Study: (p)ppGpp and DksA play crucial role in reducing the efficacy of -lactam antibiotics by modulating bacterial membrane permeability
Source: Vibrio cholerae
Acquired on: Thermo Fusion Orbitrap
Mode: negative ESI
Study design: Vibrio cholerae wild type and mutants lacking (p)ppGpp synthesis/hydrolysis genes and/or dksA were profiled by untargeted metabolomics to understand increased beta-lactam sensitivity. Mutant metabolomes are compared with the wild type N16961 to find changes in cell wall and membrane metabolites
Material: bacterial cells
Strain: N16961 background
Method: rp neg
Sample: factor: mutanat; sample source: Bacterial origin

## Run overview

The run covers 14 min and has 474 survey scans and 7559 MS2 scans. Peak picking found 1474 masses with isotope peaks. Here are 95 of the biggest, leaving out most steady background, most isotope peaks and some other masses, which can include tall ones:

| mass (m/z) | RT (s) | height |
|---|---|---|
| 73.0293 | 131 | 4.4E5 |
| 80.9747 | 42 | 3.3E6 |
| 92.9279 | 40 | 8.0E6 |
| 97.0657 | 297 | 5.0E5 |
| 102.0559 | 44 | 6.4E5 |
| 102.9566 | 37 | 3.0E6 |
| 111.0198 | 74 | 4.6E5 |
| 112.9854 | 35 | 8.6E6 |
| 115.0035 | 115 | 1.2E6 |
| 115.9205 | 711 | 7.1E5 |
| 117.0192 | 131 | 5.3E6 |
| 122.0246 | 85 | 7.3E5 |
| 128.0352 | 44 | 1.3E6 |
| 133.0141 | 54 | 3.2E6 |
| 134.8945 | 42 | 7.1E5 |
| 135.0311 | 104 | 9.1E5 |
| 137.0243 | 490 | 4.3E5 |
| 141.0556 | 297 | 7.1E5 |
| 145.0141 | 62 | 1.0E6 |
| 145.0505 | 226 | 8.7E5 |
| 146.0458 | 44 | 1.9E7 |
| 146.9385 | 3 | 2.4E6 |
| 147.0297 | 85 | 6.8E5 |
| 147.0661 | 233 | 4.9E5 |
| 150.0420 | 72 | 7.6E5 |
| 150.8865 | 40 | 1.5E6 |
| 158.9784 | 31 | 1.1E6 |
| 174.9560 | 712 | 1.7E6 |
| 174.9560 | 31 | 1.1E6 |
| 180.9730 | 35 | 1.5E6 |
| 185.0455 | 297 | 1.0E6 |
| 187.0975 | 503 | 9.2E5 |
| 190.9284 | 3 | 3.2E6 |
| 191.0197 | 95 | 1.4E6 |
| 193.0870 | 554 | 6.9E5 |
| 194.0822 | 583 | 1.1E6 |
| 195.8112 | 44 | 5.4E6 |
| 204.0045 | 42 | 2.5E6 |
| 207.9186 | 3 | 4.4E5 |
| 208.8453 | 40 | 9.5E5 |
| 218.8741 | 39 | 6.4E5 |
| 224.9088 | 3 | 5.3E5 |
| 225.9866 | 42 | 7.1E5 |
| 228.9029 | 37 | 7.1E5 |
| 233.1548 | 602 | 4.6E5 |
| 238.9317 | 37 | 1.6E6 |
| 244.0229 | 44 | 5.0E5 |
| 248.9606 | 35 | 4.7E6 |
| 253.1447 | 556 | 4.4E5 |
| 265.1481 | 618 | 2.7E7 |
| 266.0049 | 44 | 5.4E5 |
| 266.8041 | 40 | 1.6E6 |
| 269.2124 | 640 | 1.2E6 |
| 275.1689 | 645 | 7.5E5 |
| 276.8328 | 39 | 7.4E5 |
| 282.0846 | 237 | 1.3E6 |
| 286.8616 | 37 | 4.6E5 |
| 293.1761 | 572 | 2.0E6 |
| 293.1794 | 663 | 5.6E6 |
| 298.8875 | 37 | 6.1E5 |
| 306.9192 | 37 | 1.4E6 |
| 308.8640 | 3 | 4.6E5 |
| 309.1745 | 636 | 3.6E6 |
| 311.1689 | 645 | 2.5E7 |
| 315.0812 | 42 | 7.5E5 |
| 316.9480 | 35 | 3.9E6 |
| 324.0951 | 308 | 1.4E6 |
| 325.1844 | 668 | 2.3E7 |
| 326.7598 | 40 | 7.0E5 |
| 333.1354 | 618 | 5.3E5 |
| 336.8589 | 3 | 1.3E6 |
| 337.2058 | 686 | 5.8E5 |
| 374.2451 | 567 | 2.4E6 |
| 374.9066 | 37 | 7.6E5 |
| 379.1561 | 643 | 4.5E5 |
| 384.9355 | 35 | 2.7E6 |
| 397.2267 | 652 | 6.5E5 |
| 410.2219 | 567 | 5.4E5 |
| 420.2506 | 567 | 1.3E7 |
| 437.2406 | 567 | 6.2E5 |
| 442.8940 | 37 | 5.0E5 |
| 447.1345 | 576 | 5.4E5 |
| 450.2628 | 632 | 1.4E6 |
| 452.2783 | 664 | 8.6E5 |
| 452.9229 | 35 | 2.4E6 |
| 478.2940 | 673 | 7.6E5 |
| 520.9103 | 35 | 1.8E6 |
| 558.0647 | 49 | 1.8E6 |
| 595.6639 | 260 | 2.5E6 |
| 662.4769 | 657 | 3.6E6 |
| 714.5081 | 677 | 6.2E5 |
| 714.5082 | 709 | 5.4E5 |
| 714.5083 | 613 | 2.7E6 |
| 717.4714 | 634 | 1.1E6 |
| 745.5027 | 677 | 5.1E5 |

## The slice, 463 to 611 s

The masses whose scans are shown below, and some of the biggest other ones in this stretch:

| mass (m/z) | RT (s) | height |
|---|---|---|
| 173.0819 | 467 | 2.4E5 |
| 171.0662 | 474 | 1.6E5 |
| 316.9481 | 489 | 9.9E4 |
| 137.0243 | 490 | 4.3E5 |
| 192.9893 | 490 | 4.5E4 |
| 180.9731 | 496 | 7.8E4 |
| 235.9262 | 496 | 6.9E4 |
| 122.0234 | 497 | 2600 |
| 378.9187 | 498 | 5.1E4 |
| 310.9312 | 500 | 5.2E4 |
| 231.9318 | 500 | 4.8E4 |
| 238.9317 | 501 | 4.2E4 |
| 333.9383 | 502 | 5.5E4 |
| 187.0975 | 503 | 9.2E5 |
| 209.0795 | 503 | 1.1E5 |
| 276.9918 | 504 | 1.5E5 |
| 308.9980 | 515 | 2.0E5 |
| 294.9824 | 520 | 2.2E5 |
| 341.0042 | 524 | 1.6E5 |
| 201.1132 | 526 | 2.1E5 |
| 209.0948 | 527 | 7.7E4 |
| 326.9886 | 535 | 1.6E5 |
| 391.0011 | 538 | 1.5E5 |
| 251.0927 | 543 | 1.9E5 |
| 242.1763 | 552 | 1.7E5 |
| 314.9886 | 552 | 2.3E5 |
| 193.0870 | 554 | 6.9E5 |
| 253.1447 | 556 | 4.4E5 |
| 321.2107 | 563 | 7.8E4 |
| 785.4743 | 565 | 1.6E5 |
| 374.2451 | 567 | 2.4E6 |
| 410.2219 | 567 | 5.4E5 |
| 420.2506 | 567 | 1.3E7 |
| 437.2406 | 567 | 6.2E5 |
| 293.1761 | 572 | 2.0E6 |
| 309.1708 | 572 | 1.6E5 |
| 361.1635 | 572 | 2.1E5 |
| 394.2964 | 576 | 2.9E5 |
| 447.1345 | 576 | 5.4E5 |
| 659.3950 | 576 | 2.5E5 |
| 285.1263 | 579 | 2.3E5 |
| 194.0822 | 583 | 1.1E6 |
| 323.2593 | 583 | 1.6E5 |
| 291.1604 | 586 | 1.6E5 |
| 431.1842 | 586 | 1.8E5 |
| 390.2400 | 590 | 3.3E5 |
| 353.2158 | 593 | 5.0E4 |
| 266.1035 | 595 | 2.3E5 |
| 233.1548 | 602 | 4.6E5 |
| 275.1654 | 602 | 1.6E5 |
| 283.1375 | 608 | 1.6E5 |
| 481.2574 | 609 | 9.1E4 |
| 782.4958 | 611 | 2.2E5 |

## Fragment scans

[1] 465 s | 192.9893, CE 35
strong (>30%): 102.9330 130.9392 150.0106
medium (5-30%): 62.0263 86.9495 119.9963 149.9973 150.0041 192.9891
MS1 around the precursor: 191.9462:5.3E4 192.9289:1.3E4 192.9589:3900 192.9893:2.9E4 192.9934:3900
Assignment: Reads as inorganic or metal-containing ion.

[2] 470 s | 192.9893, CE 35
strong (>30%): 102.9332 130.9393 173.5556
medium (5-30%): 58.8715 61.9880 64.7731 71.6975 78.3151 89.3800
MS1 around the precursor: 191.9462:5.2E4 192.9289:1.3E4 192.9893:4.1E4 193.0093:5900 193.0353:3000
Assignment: Reads as inorganic or metal-containing ion. This scan alone may not settle the call.

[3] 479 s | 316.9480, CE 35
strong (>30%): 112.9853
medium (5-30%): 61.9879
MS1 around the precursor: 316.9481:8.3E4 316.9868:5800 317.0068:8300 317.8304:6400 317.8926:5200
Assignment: Reads as inorganic or metal-containing ion.

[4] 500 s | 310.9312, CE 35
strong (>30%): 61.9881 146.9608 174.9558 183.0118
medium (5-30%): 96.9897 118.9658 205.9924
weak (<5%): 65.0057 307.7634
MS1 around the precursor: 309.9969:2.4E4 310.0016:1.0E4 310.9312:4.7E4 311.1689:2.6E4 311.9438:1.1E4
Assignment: Reads as inorganic or metal-containing ion.

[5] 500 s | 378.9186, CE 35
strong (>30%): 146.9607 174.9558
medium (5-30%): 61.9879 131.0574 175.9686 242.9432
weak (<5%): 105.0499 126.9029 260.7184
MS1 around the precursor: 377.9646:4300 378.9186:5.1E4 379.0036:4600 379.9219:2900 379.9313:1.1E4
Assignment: Reads as inorganic or metal-containing ion.

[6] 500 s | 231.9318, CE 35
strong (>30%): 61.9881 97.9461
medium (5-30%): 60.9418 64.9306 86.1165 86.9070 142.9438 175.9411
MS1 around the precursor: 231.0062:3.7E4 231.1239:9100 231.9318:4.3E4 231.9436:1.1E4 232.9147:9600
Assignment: Reads as inorganic or metal-containing ion.

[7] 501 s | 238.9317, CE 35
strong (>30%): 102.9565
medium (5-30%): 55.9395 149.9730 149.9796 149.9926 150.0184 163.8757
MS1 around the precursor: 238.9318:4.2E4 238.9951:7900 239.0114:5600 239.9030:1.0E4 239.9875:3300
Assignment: Reads as salt cluster ion (C3H3O6ClNa3-). This scan alone may not settle the call.

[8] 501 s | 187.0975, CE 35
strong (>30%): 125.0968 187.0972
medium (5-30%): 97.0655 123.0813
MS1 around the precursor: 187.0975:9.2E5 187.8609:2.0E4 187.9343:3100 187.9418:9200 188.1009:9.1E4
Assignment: [M-H]- of Azelaic acid (C9H16O4); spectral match. O=C(O)CCCCCCCC(=O)O Shorthand FA 9:1;O2. Compound class: Fatty Acyls.
Fragment ions: 97.0655 C6H9O- loss of C3H6O3 | 123.0813 C8H11O- loss of CH2O2 + H2O | 125.0968 C8H13O- loss of CH2O3 | 187.0972 C9H15O4- (precursor)

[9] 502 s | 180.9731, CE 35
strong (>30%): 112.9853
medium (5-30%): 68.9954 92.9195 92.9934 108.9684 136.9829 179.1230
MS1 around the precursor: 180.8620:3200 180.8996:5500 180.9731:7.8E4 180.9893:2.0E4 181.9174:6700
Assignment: Likely Trifluoroacetic acid, O=C(O)C(F)(F)F (C2HF3O2, [M-H+HCOONa]-). Likely class: Carboxylic acids and derivatives. This ion alone may not settle the call.
Fragment ions: 68.9954 CF3- | 112.9853 C2F3O2- loss of CHNaO2 | 136.9829 C2HF3NaO2- loss of CO2

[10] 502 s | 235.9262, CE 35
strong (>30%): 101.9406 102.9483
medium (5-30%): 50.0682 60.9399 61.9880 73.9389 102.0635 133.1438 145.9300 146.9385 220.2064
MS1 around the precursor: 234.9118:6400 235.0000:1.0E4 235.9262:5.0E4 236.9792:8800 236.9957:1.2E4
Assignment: Reads as inorganic or metal-containing ion.

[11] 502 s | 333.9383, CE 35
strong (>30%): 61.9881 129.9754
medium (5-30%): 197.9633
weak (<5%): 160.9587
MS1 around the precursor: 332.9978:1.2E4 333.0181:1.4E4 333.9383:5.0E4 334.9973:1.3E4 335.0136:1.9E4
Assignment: Reads as salt cluster ion (C4H4NO11Na4-).

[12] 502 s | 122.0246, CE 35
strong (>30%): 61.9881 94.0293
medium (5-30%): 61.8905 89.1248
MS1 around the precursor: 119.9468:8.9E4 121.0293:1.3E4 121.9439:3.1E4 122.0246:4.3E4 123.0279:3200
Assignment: Tentative composition C6H4NO2-. This scan alone may not settle the call. Some main peaks are unassigned, so the spectrum may be mixed.

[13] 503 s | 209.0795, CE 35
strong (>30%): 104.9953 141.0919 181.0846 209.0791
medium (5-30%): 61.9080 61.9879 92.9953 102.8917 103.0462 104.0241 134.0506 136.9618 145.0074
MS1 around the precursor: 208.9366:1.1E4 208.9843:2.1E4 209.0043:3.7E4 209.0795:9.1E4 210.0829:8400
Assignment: Comes out with scan 8, and the two masses fit one molecule, C9H16O4, as [M-H]- there and [M+Na-2H]- here. That would make the ion C9H14NaO4-.
Fragment ions: 92.9953 C3H2NaO2- | 104.9953 C4H2NaO2- | 141.0919 C8H13O2- loss of CHNaO2 | 181.0846 C8H14NaO3- loss of CO | 209.0791 C9H14NaO4- (precursor)

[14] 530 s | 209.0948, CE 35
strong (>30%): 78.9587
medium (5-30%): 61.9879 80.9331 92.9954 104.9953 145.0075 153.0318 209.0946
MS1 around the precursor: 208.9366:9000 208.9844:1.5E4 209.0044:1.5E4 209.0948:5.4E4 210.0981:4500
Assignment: Neutral losses: C4H8 to 153.0318. Ranked ion formulas (unconfirmed): C8H18O4P-, score 0.71. Assuming C8H18O4P-: fragments: 153.0318 C4H10O4P-, 78.9587 O3P-.

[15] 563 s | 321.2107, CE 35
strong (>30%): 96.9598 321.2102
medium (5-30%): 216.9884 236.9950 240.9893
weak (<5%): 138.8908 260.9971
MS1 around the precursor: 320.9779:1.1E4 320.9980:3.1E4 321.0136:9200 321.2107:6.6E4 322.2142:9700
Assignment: Ion C16H33O4S-, likely [M-H]- of C16H34O4S; structure open. Likely class: Organic sulfuric acids and derivatives.
Candidates for C16H34O4S [M-H]-, with the chance of each: Hexadecyl sulfate, CCCCCCCCCCCCCCCCOS(=O)(=O)O 0.08 | 2-hexyldecyl hydrogen sulfate, CCCCCCCCC(CCCCCC)COS(=O)(=O)O 0.08 | not listed 0.84
Fragment ions: 96.9598 HO4S- | 321.2102 C16H33O4S- (precursor)

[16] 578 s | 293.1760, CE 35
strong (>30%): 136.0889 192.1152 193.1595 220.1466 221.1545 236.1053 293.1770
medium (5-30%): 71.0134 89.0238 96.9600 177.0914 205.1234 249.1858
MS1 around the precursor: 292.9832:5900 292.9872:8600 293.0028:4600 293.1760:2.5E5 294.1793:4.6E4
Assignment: Precursor ion composition C17H25O4-; no structure assigned.
Fragment ions: 71.0134 C3H3O2- | 89.0238 C3H5O3- | 136.0889 C9H12O-• | 177.0914 C11H13O2- | 192.1152 C12H16O2-• | 193.1595 C13H21O- | 205.1234 C13H17O2- loss of C4H8O2 | 220.1466 C14H20O2-• | 221.1545 C14H21O2- loss of C3H4O2 | 236.1053 C13H16O4-• | 249.1858 C16H25O2- loss of CO2 | 293.1770 C17H25O4- (precursor)

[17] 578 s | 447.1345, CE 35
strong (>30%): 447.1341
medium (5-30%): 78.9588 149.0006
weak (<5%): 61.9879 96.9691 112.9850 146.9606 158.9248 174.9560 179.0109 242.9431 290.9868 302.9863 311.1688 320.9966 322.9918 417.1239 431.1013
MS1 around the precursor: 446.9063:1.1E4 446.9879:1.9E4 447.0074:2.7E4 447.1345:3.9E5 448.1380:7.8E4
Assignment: Formula only (level 4): ion C19H29O8P2-; adduct uncertain.
Fragment ions: 78.9588 O3P- | 96.9691 H2O4P- | 149.0006 C4H6O4P- | 174.9560 CH5O6P2- | 179.0109 C5H8O5P- | 417.1239 C18H27O7P2- loss of CH2O | 431.1013 C18H25O8P2- loss of CH4 | 447.1341 C19H29O8P2- (precursor)

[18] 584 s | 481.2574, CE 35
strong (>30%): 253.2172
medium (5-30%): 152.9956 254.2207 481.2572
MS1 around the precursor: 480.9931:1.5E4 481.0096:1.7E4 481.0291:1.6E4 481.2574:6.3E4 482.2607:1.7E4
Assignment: Likely the lipid LPG 16:1 (C22H43O9P, [M-H]-). This scan alone may not settle the call. The spectrum may be mixed.
Fragment ions: 152.9956 C3H6O5P- | 253.2172 C16H29O2- | 481.2572 C22H42O9P- (precursor)

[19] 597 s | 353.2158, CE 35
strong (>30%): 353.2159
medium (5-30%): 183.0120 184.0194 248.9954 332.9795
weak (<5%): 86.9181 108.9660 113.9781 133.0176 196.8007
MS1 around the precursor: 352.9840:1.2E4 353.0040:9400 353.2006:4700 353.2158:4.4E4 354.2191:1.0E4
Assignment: Ion C20H33O3S-, likely [M-H]- of C20H34O3S; structure open. Likely class: Benzene and substituted derivatives.
Candidates for C20H34O3S [M-H]-, with the chance of each: 4-tetradecan-2-ylbenzenesulfonic acid, CCCCCCCCCCCCC(C)c1ccc(S(=O)(=O)O)cc1 0.17 | 4-tetradecan-3-ylbenzenesulfonic acid, CCCCCCCCCCCC(CC)c1ccc(S(=O)(=O)O)cc1 0.08 | 4-tetradecan-6-ylbenzenesulfonic acid, CCCCCCCCC(CCCCC)c1ccc(S(=O)(=O)O)cc1 0.08 | 4-tetradecan-4-ylbenzenesulfonic acid, CCCCCCCCCCC(CCC)c1ccc(S(=O)(=O)O)cc1 0.04 | 4-tetradecylbenzenesulfonic acid, CCCCCCCCCCCCCCc1ccc(S(=O)(=O)O)cc1 0.04 | not listed 0.59
Fragment ions: 113.9781 C4H2O2S-• | 183.0120 C8H7O3S- | 184.0194 C8H8O3S-• | 353.2159 C20H33O3S- (precursor)

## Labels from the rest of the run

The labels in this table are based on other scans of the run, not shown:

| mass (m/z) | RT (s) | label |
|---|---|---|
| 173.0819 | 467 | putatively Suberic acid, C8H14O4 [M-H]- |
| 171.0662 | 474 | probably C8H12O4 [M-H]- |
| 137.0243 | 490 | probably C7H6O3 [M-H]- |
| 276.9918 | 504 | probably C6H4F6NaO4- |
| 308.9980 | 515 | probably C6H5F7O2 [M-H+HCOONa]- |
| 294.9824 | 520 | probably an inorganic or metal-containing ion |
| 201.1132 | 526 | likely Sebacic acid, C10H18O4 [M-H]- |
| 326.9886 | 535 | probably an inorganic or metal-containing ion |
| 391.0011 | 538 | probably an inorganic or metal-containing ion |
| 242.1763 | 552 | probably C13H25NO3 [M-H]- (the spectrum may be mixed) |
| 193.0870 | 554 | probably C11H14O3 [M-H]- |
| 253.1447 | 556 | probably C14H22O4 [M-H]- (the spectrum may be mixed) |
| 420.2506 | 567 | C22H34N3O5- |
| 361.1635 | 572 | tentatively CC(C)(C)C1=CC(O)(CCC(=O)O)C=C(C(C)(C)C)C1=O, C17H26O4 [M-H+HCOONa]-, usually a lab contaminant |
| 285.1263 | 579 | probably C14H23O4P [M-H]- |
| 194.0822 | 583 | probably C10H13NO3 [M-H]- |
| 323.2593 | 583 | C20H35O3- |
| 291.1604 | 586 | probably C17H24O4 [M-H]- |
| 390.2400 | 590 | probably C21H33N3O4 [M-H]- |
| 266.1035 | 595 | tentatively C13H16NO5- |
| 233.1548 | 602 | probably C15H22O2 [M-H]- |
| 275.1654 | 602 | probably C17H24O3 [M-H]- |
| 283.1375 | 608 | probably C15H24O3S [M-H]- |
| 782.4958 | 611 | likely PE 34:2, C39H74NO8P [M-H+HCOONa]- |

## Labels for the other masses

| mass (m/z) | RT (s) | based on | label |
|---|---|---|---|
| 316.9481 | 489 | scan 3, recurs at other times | probably an inorganic or metal-containing ion (perhaps background, or a peak's tail) |
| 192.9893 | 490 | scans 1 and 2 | probably an inorganic or metal-containing ion |
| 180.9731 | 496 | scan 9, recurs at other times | likely Trifluoroacetic acid, C2HF3O2 [M-H+HCOONa]-, usually a lab contaminant (perhaps background, or a peak's tail) |
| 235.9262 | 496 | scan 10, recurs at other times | probably an inorganic or metal-containing ion (perhaps background, or a peak's tail) |
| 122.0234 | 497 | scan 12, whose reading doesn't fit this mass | no label |
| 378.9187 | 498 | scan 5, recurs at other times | probably an inorganic or metal-containing ion (perhaps background, or a peak's tail) |
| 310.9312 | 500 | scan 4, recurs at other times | probably an inorganic or metal-containing ion (perhaps background, or a peak's tail) |
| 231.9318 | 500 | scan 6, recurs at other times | probably an inorganic or metal-containing ion (perhaps background, or a peak's tail) |
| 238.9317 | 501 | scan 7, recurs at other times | probably a salt cluster ion (perhaps background, or a peak's tail) |
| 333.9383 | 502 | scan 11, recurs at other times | probably a salt cluster ion (perhaps background, or a peak's tail) |
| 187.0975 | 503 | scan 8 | putatively Azelaic acid, C9H16O4 [M-H]- |
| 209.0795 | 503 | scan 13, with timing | probably [M+Na-2H]- of the molecule that gives 187.0975 (putatively Azelaic acid) |
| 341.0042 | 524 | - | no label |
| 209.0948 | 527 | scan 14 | no label |
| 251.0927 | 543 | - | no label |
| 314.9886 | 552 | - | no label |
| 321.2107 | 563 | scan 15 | probably C16H34O4S [M-H]- |
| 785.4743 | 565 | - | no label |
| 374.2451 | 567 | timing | probably [M-H]- of the molecule that gives 420.2506 (C21H33N3O3) |
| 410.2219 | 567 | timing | probably [M+Cl]- of the molecule that gives 420.2506 (C21H33N3O3) |
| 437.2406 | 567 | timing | probably [M+NO3]- of the molecule that gives 420.2506 (C21H33N3O3) |
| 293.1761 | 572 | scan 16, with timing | probably [M-H]- of the molecule that gives 361.1635 (tentatively CC(C)(C)C1=CC(O)(CCC(=O)O)C=C(C(C)(C)C)C1=O), usually a lab contaminant |
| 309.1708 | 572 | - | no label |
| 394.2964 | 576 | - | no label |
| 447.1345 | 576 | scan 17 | C19H29O8P2- |
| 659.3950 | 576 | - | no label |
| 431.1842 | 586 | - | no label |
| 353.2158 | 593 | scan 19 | probably C20H34O3S [M-H]- |
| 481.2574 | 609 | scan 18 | likely LPG 16:1, C22H43O9P [M-H]- (the spectrum may be mixed) |

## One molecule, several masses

- At 503 s, 2 masses probably come from one molecule, putatively Azelaic acid (C9H16O4): 187.0975 [M-H]- and 209.0795 [M+Na-2H]-.
- At 567 s, 4 masses probably come from one molecule, C21H33N3O3: 420.2506 [M+HCOO]-, 374.2451 [M-H]-, 410.2219 [M+Cl]- and 437.2406 [M+NO3]-.
- At 572 s, 2 masses probably come from one molecule, tentatively CC(C)(C)C1=CC(O)(CCC(=O)O)C=C(C(C)(C)C)C1=O (C17H26O4), usually a lab contaminant: 361.1635 [M-H+HCOONa]- and 293.1761 [M-H]-.